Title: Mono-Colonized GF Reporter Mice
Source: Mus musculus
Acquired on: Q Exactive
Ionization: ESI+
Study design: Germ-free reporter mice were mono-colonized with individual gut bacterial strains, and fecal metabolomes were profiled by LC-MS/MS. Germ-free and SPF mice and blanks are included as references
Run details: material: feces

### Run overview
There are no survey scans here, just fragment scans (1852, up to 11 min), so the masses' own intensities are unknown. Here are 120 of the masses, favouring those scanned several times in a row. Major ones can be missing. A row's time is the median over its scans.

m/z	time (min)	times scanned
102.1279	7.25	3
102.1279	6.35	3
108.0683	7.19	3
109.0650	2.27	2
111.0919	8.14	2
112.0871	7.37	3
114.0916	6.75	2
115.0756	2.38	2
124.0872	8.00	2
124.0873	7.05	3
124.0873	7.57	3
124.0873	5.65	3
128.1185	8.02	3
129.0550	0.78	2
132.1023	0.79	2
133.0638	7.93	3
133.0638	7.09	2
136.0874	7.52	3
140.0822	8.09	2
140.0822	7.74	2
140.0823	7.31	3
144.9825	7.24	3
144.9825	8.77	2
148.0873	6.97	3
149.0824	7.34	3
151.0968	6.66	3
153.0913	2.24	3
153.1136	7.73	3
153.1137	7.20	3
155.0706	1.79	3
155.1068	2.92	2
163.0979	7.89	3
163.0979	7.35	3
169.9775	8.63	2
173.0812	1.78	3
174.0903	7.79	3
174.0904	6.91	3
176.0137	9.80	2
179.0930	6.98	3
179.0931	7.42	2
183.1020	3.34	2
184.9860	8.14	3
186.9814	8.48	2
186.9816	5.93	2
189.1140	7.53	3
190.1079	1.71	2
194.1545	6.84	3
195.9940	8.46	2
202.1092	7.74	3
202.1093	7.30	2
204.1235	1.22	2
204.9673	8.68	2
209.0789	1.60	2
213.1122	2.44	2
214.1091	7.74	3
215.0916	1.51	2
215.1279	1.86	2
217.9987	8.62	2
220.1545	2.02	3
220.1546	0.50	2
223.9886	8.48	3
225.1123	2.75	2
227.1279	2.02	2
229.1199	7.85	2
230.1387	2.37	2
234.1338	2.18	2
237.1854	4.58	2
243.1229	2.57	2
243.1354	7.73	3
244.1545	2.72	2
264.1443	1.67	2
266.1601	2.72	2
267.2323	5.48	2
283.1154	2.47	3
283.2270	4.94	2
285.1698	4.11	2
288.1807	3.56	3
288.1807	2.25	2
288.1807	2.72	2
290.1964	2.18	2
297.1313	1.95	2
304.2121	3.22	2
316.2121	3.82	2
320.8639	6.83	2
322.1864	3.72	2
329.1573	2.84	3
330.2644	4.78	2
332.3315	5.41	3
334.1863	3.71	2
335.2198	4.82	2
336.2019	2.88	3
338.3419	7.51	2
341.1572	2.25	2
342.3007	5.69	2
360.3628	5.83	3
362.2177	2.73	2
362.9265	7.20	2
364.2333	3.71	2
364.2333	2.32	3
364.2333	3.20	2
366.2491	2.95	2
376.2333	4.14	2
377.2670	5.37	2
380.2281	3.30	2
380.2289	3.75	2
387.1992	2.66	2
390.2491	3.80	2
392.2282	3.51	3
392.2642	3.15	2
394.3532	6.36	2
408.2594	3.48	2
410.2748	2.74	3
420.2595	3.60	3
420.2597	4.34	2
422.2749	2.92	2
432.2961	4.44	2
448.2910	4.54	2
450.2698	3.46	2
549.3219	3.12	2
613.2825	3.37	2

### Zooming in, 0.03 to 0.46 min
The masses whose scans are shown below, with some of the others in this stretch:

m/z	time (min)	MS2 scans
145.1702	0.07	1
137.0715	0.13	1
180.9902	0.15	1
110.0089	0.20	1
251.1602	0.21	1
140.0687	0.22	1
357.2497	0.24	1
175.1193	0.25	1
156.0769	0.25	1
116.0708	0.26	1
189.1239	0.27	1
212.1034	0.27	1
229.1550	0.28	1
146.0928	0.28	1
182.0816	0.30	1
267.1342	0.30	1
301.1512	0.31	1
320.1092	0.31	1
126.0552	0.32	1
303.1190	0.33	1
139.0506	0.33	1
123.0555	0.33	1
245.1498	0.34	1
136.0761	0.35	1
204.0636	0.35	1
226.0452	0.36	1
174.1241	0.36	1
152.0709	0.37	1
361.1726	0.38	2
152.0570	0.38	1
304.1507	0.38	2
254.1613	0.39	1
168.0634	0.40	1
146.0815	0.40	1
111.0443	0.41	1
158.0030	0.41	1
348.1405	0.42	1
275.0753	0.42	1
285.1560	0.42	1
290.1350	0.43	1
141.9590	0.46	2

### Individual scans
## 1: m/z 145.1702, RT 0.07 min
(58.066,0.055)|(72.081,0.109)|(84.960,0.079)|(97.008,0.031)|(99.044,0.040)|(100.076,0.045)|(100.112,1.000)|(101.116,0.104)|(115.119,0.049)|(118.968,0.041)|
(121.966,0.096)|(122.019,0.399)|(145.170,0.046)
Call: C8H21N2+; most likely C8H20N2 as [M+H]+. No structure assigned. Estimated probability 0.93. Likely class: Organonitrogen compounds.
Fragment ions:
- m/z 58.066 C3H8N+ (loss of C5H13N)
- m/z 72.081 C4H10N+ (loss of C4H11N)
- m/z 100.112 C6H14N+ (loss of C2H7N)
- m/z 145.170 C8H21N2+ (precursor)

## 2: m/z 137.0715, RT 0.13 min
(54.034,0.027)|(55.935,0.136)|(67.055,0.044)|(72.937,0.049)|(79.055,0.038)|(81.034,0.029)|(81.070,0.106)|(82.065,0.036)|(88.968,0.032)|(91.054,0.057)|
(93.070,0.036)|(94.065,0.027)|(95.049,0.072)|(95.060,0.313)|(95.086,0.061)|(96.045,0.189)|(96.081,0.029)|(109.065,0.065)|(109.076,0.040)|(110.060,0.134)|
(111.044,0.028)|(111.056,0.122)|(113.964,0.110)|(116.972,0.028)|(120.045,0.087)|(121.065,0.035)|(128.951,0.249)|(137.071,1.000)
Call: Composition C7H9N2O+; not identified further. Estimated probability 0.91.
Fragment ions:
- m/z 54.034 C3H4N+ (loss of C4H5NO)
- m/z 67.055 C5H7+ (loss of C2H2N2O)
- m/z 79.055 C6H7+ (loss of CH2N2O)
- m/z 81.034 C5H5O+ (loss of C2H4N2)
- m/z 81.070 C6H9+ (loss of CN2O)
- m/z 82.065 C5H8N+ (loss of C2HNO)
- m/z 94.065 C6H8N+ (loss of HNCO)
- m/z 95.049 C6H7O+ (loss of CH2N2)
- m/z 95.060 C5H7N2+ (loss of C2H2O)
- m/z 96.045 C5H6NO+ (loss of C2H3N)
- m/z 109.076 C6H9N2+ (loss of CO)
- m/z 110.060 C6H8NO+ (loss of HCN)
- m/z 111.056 C5H7N2O+ (loss of C2H2)
- m/z 120.045 C7H6NO+ (loss of NH3)
- m/z 137.071 C7H9N2O+ (precursor)

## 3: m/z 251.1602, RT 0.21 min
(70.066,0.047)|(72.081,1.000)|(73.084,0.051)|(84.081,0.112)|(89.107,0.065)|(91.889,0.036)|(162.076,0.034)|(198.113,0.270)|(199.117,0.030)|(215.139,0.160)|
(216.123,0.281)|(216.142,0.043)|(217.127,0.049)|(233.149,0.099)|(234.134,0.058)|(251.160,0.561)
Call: C10H23N2O5+; most likely C10H22N2O5 as [M+H]+. No structure assigned. Estimated probability 0.98. Likely class: Organooxygen compounds.
Candidates for C10H22N2O5 [M+H]+, with the chance of each:
- 5% NCCCCNCC(=O)C(O)C(O)C(O)CO (in silico)
- 4% NCCCCNC1C(O)OC(CO)C(O)C1O (in silico)
- 4% NCCCCNCC1(O)OC(CO)C(O)C1O (in silico)
- 3% NCCCCNC(C=O)C(O)C(O)C(O)CO (in silico)
- 84% not listed
Fragment ions:
- m/z 70.066 C4H8N+
- m/z 72.081 C4H10N+
- m/z 84.081 C5H10N+
- m/z 89.107 C4H13N2+
- m/z 198.113 C10H16NO3+ (loss of 2 H2O + NH3)
- m/z 215.139 C10H19N2O3+ (loss of 2 H2O)
- m/z 216.123 C10H18NO4+ (loss of H2O + NH3)
- m/z 233.149 C10H21N2O4+ (loss of H2O)
- m/z 234.134 C10H20NO5+ (loss of NH3)
- m/z 251.160 C10H23N2O5+ (precursor)

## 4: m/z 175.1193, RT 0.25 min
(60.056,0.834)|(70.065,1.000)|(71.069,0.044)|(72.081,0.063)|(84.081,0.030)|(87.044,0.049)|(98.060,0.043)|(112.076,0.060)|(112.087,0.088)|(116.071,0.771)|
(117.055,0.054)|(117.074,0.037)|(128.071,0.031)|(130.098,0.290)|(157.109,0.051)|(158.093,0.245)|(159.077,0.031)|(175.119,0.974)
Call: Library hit: Arginine; C6H14N4O2; [M+H]+; N=C(N)NCCCC(N)C(=O)O. Belongs to Organic acids and derivatives > Carboxylic acids and derivatives.
Fragment ions:
- m/z 70.065 C4H8N+
- m/z 72.081 C4H10N+
- m/z 112.087 C5H10N3+ (loss of CH5NO2)
- m/z 116.071 C5H10NO2+ (loss of CH5N3)
- m/z 130.098 C5H12N3O+ (loss of CH3NO)
- m/z 157.109 C6H13N4O+ (loss of H2O)
- m/z 158.093 C6H12N3O2+ (loss of NH3)
- m/z 175.119 C6H15N4O2+ (precursor)

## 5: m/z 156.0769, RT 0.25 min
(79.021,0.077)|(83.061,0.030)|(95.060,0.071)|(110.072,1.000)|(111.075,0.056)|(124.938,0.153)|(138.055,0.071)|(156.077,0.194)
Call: Composition C6H10N3O2+; not identified further. Estimated probability 1.00. Likely class: Carboxylic acids and derivatives. May be an in-source fragment.
Fragment ions:
- m/z 95.060 C5H7N2+ (loss of CH3NO2)
- m/z 110.072 C5H8N3+ (loss of CH2O2)
- m/z 156.077 C6H10N3O2+ (precursor)

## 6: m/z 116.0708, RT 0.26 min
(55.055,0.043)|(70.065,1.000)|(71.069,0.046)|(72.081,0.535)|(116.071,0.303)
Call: Composition C5H10NO2+; not identified further. Estimated probability 1.00. Likely class: Carboxylic acids and derivatives. May be an in-source fragment.
Fragment ions:
- m/z 55.055 C4H7+ (loss of CH3NO2)
- m/z 70.065 C4H8N+ (loss of CH2O2)
- m/z 72.081 C4H10N+ (loss of CO2)
- m/z 116.071 C5H10NO2+ (precursor)

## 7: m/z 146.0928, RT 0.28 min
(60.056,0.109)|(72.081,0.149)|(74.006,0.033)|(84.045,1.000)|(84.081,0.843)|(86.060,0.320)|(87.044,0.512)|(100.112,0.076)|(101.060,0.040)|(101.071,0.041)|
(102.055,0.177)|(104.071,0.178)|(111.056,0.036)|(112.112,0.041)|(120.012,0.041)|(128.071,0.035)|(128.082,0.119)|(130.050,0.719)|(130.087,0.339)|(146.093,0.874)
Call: C5H12N3O2+; most likely C5H11N3O2 as [M+H]+. No structure assigned. Estimated probability 0.98.
Candidates for C5H11N3O2 [M+H]+, with the chance of each:
- 29% 4-guanidinobutanoic acid, NC(N)=NCCCC(=O)O
- 71% not listed
Fragment ions:
- m/z 72.081 C4H10N+ (loss of CH2N2O2)
- m/z 84.045 C4H6NO+ (loss of CH6N2O)
- m/z 86.060 C4H8NO+ (loss of CH4N2O)
- m/z 87.044 C4H7O2+ (loss of CH5N3)
- m/z 101.071 C4H9N2O+ (loss of CH3NO)
- m/z 102.055 C4H8NO2+ (loss of CH4N2)
- m/z 104.071 C4H10NO2+ (loss of CH2N2)
- m/z 128.082 C5H10N3O+ (loss of H2O)
- m/z 146.093 C5H12N3O2+ (precursor)

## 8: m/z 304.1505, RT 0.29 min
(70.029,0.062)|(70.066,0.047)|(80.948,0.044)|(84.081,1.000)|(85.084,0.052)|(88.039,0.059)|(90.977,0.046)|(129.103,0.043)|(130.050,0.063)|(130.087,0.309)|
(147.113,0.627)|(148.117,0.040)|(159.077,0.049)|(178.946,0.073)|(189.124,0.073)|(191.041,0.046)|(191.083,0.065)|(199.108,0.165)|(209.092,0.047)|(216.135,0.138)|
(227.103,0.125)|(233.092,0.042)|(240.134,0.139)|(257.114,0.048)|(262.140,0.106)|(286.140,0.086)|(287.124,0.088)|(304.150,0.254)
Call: C12H22N3O6+; most likely C12H21N3O6 as [M+H]+. No structure assigned. Estimated probability 0.98. Likely class: Carboxylic acids and derivatives.
Fragment ions:
- m/z 70.029 C3H4NO+
- m/z 70.066 C4H8N+
- m/z 84.081 C5H10N+
- m/z 88.039 C3H6NO2+
- m/z 129.103 C6H13N2O+
- m/z 130.050 C5H8NO3+
- m/z 130.087 C6H12NO2+
- m/z 147.113 C6H15N2O2+
- m/z 159.077 C6H11N2O3+
- m/z 189.124 C8H17N2O3+
- m/z 191.083 C10H11N2O2+
- m/z 199.108 C9H15N2O3+
- m/z 209.092 C10H13N2O3+
- m/z 216.135 C9H18N3O3+ (loss of C3H4O3)
- m/z 227.103 C10H15N2O4+ (loss of C2H7NO2)
- m/z 233.092 C12H13N2O3+
- m/z 240.134 C11H18N3O3+ (loss of CH2O2 + H2O)
- m/z 257.114 C11H17N2O5+ (loss of CH5NO)
- m/z 262.140 C10H20N3O5+ (loss of C2H2O)
- m/z 286.140 C12H20N3O5+ (loss of H2O)
- m/z 287.124 C12H19N2O6+ (loss of NH3)
- m/z 304.150 C12H22N3O6+ (precursor)

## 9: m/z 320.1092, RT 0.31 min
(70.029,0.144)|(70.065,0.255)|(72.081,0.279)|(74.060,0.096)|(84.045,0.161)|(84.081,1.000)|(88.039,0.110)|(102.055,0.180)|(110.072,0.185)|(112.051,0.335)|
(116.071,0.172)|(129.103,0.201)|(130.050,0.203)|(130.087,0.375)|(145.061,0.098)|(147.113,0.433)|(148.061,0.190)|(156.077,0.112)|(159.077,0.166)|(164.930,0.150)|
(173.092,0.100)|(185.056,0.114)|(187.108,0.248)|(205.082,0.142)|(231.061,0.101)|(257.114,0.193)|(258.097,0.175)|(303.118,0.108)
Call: C11H18N3O8+; most likely C11H17N3O8 as [M+H]+. No structure assigned. Estimated probability 0.99.
Candidates for C11H17N3O8 [M+H]+, with the chance of each:
- 26% Asp-Gly-Glu, NC(CC(=O)O)C(=O)NCC(=O)NC(CCC(=O)O)C(=O)O
- 74% not listed
Fragment ions:
- m/z 70.029 C3H4NO+
- m/z 70.065 C4H8N+
- m/z 72.081 C4H10N+
- m/z 74.060 C3H8NO+
- m/z 84.045 C4H6NO+
- m/z 84.081 C5H10N+
- m/z 88.039 C3H6NO2+
- m/z 102.055 C4H8NO2+
- m/z 110.072 C5H8N3+
- m/z 112.051 C4H6N3O+
- m/z 116.071 C5H10NO2+
- m/z 129.103 C6H13N2O+
- m/z 130.050 C5H8NO3+
- m/z 130.087 C6H12NO2+
- m/z 145.061 C5H9N2O3+
- m/z 147.113 C6H15N2O2+
- m/z 148.061 C5H10NO4+
- m/z 156.077 C6H10N3O2+
- m/z 159.077 C6H11N2O3+
- m/z 173.092 C7H13N2O3+
- m/z 185.056 C7H9N2O4+
- m/z 187.108 C8H15N2O3+
- m/z 205.082 C7H13N2O5+
- m/z 231.061 C8H11N2O6+ (loss of C3H7NO2)

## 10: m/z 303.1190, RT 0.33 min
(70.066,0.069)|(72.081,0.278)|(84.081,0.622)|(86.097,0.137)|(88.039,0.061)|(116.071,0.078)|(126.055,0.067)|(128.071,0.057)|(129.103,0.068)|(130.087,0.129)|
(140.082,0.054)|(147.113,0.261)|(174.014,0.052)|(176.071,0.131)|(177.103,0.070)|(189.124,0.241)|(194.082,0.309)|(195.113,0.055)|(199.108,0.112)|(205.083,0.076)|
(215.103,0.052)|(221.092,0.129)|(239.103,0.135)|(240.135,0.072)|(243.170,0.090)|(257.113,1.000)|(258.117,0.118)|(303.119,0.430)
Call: C12H19N2O7+; most likely C12H18N2O7 as [M+H]+. No structure assigned. Estimated probability 0.83. Likely class: Carboxylic acids and derivatives.
Fragment ions:
- m/z 70.066 C4H8N+
- m/z 72.081 C4H10N+
- m/z 84.081 C5H10N+
- m/z 86.097 C5H12N+
- m/z 88.039 C3H6NO2+
- m/z 116.071 C5H10NO2+
- m/z 126.055 C6H8NO2+
- m/z 128.071 C6H10NO2+
- m/z 129.103 C6H13N2O+
- m/z 130.087 C6H12NO2+
- m/z 147.113 C6H15N2O2+
- m/z 176.071 C10H10NO2+
- m/z 177.103 C10H13N2O+
- m/z 189.124 C8H17N2O3+
- m/z 194.082 C10H12NO3+
- m/z 195.113 C10H15N2O2+
- m/z 199.108 C9H15N2O3+
- m/z 205.083 C7H13N2O5+ (loss of C5H6O2)
- m/z 215.103 C9H15N2O4+ (loss of C3H4O3)
- m/z 221.092 C11H13N2O3+
- m/z 239.103 C11H15N2O4+ (loss of CH2O2 + H2O)
- m/z 257.113 C11H17N2O5+ (loss of CH2O2)
- m/z 303.119 C12H19N2O7+ (precursor)

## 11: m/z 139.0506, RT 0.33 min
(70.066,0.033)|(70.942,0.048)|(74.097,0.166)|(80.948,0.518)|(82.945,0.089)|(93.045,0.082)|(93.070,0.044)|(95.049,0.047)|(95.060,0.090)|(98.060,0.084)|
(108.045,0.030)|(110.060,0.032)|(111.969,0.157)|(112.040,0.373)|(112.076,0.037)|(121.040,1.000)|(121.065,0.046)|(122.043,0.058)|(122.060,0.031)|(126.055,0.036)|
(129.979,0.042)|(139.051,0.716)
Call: C6H7N2O2+; most likely C6H6N2O2 as [M+H]+. No structure assigned. Estimated probability 0.96.
Candidates for C6H6N2O2 [M+H]+, with the chance of each:
- 8% 2-aminonicotinic acid, Nc1ncccc1C(=O)O
- 8% Urocanic acid, O=C(O)C=Cc1cnc[nH]1
- 84% not listed
Fragment ions:
- m/z 93.045 C5H5N2+ (loss of CH2O2)
- m/z 95.060 C5H7N2+ (loss of CO2)
- m/z 112.040 C5H6NO2+ (loss of HCN)
- m/z 121.040 C6H5N2O+ (loss of H2O)
- m/z 139.051 C6H7N2O2+ (precursor)

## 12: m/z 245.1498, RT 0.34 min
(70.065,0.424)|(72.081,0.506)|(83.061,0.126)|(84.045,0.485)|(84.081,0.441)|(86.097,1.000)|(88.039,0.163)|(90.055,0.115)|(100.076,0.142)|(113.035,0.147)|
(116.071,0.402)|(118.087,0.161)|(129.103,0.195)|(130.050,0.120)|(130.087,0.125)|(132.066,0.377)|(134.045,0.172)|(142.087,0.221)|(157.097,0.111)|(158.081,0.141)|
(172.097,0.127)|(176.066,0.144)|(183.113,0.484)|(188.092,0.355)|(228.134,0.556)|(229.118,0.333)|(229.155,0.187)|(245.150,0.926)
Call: C11H21N2O4+; most likely C11H20N2O4 as [M+H]+. No structure assigned. Estimated probability 0.96. Likely class: Carboxylic acids and derivatives.
Candidates for C11H20N2O4 [M+H]+, with the chance of each:
- 6% CC(C)CC(N)C(=O)N1CC(O)CC1C(=O)O
- 4% isoleucyl-hydroxyproline, CCC(C)C(N)C(=O)N1CC(O)CC1C(=O)O
- 90% not listed
Fragment ions:
- m/z 70.065 C4H8N+
- m/z 72.081 C4H10N+
- m/z 83.061 C4H7N2+
- m/z 84.045 C4H6NO+
- m/z 84.081 C5H10N+
- m/z 86.097 C5H12N+
- m/z 88.039 C3H6NO2+
- m/z 90.055 C3H8NO2+
- m/z 100.076 C5H10NO+
- m/z 113.035 C4H5N2O2+
- m/z 116.071 C5H10NO2+
- m/z 118.087 C5H12NO2+
- m/z 129.103 C6H13N2O+
- m/z 130.050 C5H8NO3+
- m/z 130.087 C6H12NO2+
- m/z 132.066 C5H10NO3+
- m/z 134.045 C4H8NO4+
- m/z 142.087 C7H12NO2+
- m/z 157.097 C7H13N2O2+ (loss of C4H8O2)
- m/z 158.081 C7H12NO3+ (loss of C4H9NO)
- m/z 172.097 C8H14NO3+ (loss of C3H7NO)
- m/z 183.113 C9H15N2O2+ (loss of C2H6O2)
- m/z 188.092 C8H14NO4+ (loss of C3H7N)
- m/z 229.118 C10H17N2O4+ (loss of CH4)
- m/z 245.150 C11H21N2O4+ (precursor)

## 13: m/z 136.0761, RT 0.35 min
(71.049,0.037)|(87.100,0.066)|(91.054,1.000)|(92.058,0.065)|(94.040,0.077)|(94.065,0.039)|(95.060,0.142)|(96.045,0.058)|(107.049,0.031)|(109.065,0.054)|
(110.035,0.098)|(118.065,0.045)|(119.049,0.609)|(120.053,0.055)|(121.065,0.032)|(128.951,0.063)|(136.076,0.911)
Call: Composition C8H10NO+; not identified further. May be an in-source fragment. Estimated probability 1.00.
Fragment ions:
- m/z 91.054 C7H7+ (loss of CH3NO)
- m/z 96.045 C5H6NO+ (loss of C3H4)
- m/z 109.065 C7H9O+ (loss of HCN)
- m/z 118.065 C8H8N+ (loss of H2O)
- m/z 119.049 C8H7O+ (loss of NH3)
- m/z 136.076 C8H10NO+ (precursor)

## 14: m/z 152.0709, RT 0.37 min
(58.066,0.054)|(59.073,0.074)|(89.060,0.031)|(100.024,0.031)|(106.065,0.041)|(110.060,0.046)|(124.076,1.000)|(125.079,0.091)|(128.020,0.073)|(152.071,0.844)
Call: C8H10NO2+; most likely C8H9NO2 as [M+H]+. No structure assigned. Estimated probability 0.93. Likely class: Pyridines and derivatives.
Fragment ions:
- m/z 106.065 C7H8N+ (loss of CH2O2)
- m/z 110.060 C6H8NO+ (loss of C2H2O)
- m/z 124.076 C7H10NO+ (loss of CO)
- m/z 152.071 C8H10NO2+ (precursor)

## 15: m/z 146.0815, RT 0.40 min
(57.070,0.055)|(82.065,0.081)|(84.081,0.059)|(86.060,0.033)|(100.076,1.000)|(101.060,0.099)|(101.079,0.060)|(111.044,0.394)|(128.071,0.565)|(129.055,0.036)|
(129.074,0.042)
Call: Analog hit: adipic acid | O=C(O)CCCCC(=O)O | [M+H]+ | delta -0.9840 | +HN -O. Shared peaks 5, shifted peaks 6. So [M+H]+ of C6H11NO3. Probably O replaced by NH (such as acid to amide); the site is not known. The link is tentative.
Fragment ions:
- m/z 82.065 C5H8N+ (loss of CH2O2 + H2O)
- m/z 86.060 C4H8NO+ (loss of C2H4O2)
- m/z 100.076 C5H10NO+ (loss of CH2O2)
- m/z 101.060 C5H9O2+ (loss of CH3NO)
- m/z 111.044 C6H7O2+ (loss of H2O + NH3)
- m/z 128.071 C6H10NO2+ (loss of H2O)
- m/z 129.055 C6H9O3+ (loss of NH3)

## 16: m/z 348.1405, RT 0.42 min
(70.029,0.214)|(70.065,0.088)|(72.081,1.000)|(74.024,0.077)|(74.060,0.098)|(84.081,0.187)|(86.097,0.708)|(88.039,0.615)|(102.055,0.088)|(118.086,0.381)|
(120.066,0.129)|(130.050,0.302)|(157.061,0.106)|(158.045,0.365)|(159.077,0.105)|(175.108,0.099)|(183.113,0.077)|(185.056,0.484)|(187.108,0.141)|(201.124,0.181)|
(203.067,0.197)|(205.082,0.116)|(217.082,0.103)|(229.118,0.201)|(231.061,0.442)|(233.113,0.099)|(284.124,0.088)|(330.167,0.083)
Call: C13H22N3O8+; most likely C13H21N3O8 as [M+H]+. No structure assigned. Estimated probability 0.99.
Candidates for C13H21N3O8 [M+H]+, with the chance of each:
- 47% Asp-Asp-Val, CC(C)C(NC(=O)C(CC(=O)O)NC(=O)C(N)CC(=O)O)C(=O)O
- 53% not listed
Fragment ions:
- m/z 70.029 C3H4NO+
- m/z 70.065 C4H8N+
- m/z 72.081 C4H10N+
- m/z 74.024 C2H4NO2+
- m/z 74.060 C3H8NO+
- m/z 84.081 C5H10N+
- m/z 86.097 C5H12N+
- m/z 88.039 C3H6NO2+
- m/z 102.055 C4H8NO2+
- m/z 118.086 C5H12NO2+
- m/z 120.066 C4H10NO3+
- m/z 130.050 C5H8NO3+
- m/z 157.061 C6H9N2O3+
- m/z 158.045 C6H8NO4+
- m/z 159.077 C6H11N2O3+
- m/z 175.108 C7H15N2O3+
- m/z 183.113 C9H15N2O2+
- m/z 185.056 C7H9N2O4+
- m/z 187.108 C8H15N2O3+
- m/z 201.124 C9H17N2O3+
- m/z 203.067 C7H11N2O5+
- m/z 205.082 C7H13N2O5+
- m/z 217.082 C8H13N2O5+
- m/z 229.118 C10H17N2O4+
- m/z 231.061 C8H11N2O6+
- m/z 233.113 C9H17N2O5+
- m/z 284.124 C12H18N3O5+ (loss of CH2O2 + H2O)

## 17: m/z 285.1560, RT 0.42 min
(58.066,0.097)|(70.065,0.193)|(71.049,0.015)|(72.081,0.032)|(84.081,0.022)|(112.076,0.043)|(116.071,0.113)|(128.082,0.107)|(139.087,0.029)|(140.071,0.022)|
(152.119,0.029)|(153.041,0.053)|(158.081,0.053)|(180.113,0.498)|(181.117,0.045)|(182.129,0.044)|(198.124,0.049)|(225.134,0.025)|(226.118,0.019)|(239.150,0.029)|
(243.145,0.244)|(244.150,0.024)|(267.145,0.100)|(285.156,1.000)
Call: C12H21N4O4+; most likely C12H20N4O4 as [M+H]+. No structure assigned. Estimated probability 0.83. Likely class: Carboxylic acids and derivatives.
Fragment ions:
- m/z 58.066 C3H8N+
- m/z 70.065 C4H8N+
- m/z 72.081 C4H10N+
- m/z 84.081 C5H10N+
- m/z 112.076 C6H10NO+
- m/z 116.071 C5H10NO2+
- m/z 128.082 C5H10N3O+
- m/z 139.087 C7H11N2O+
- m/z 140.071 C7H10NO2+
- m/z 152.119 C8H14N3+
- m/z 153.041 C5H5N4O2+
- m/z 158.081 C7H12NO3+
- m/z 180.113 C9H14N3O+
- m/z 182.129 C9H16N3O+
- m/z 198.124 C9H16N3O2+ (loss of C3H5NO2)
- m/z 225.134 C10H17N4O2+ (loss of C2H4O2)
- m/z 239.150 C11H19N4O2+ (loss of CH2O2)
- m/z 243.145 C10H19N4O3+ (loss of C2H2O)
- m/z 267.145 C12H19N4O3+ (loss of H2O)
- m/z 285.156 C12H21N4O4+ (precursor)

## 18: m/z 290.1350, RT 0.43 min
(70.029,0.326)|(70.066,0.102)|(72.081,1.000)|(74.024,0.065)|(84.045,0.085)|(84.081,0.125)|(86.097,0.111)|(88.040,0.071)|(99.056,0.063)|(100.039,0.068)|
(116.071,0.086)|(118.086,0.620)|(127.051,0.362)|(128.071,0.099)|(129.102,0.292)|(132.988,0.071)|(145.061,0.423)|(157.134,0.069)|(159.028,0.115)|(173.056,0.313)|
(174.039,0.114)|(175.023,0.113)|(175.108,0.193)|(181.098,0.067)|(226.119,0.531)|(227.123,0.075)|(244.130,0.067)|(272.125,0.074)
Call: C11H20N3O6+; most likely C11H19N3O6 as [M+H]+. No structure assigned. Estimated probability 0.99.
Candidates for C11H19N3O6 [M+H]+, with the chance of each:
- 14% Asp-Gly-Val, CC(C)C(NC(=O)CNC(=O)C(N)CC(=O)O)C(=O)O
- 4% CC(C)C(NC(=O)CNC(=O)CC(N)C(=O)O)C(=O)O (in silico)
- 82% not listed
Fragment ions:
- m/z 70.029 C3H4NO+
- m/z 70.066 C4H8N+
- m/z 72.081 C4H10N+
- m/z 74.024 C2H4NO2+
- m/z 84.045 C4H6NO+
- m/z 84.081 C5H10N+
- m/z 86.097 C5H12N+
- m/z 88.040 C3H6NO2+
- m/z 99.056 C4H7N2O+
- m/z 100.039 C4H6NO2+
- m/z 116.071 C5H10NO2+
- m/z 118.086 C5H12NO2+
- m/z 127.051 C5H7N2O2+
- m/z 128.071 C6H10NO2+
- m/z 129.102 C6H13N2O+
- m/z 132.988 C2HN2O5+
- m/z 145.061 C5H9N2O3+
- m/z 157.134 C8H17N2O+
- m/z 159.028 C4H5N3O4+•
- m/z 173.056 C6H9N2O4+
- m/z 175.023 C4H5N3O5+•
- m/z 175.108 C7H15N2O3+
- m/z 181.098 C9H13N2O2+
- m/z 226.119 C10H16N3O3+ (loss of CH2O2 + H2O)
- m/z 244.130 C10H18N3O4+ (loss of CH2O2)
- m/z 272.125 C11H18N3O5+ (loss of H2O)

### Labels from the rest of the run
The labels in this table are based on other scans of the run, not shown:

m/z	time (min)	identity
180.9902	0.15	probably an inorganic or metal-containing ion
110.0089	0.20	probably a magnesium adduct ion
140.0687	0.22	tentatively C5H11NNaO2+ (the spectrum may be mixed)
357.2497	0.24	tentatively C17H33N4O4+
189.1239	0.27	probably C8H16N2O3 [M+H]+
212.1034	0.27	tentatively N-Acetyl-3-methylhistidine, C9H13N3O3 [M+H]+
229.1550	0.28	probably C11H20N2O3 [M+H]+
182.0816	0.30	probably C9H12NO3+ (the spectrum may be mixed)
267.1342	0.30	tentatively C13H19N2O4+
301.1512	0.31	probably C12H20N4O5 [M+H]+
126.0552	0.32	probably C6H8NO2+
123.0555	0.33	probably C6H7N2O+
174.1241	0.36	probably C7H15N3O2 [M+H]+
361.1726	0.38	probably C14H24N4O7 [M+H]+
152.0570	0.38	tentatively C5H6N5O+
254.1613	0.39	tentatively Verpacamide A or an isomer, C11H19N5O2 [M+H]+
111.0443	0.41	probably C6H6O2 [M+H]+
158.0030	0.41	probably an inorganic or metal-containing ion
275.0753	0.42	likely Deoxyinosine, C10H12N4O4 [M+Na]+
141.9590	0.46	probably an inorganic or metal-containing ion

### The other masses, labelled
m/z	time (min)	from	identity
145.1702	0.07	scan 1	probably C8H20N2 [M+H]+
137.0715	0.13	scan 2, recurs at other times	C7H9N2O+ (perhaps background, or a peak's tail)
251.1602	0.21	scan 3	probably C10H22N2O5 [M+H]+
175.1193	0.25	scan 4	putatively Arginine, C6H14N4O2 [M+H]+
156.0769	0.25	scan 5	C6H10N3O2+
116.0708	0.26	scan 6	C5H10NO2+
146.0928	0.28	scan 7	probably C5H11N3O2 [M+H]+
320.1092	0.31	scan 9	probably C11H17N3O8 [M+H]+
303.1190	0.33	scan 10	probably C12H18N2O7 [M+H]+
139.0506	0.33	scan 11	probably C6H6N2O2 [M+H]+
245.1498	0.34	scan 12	probably C11H20N2O4 [M+H]+
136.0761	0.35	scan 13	C8H10NO+
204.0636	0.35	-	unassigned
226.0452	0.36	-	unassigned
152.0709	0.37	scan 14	probably C8H9NO2 [M+H]+
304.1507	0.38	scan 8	probably C12H21N3O6 [M+H]+
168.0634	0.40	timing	probably [M+Na]+ of the molecule that gives 146.0815 (C6H11NO3)
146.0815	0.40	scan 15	probably C6H11NO3 [M+H]+
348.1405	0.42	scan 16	probably C13H21N3O8 [M+H]+
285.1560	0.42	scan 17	probably C12H20N4O4 [M+H]+
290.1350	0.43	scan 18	probably C11H19N3O6 [M+H]+

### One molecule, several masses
- At 0.40 min, 2 masses probably come from one molecule, C6H11NO3: 146.0815 [M+H]+ and 168.0634 [M+Na]+.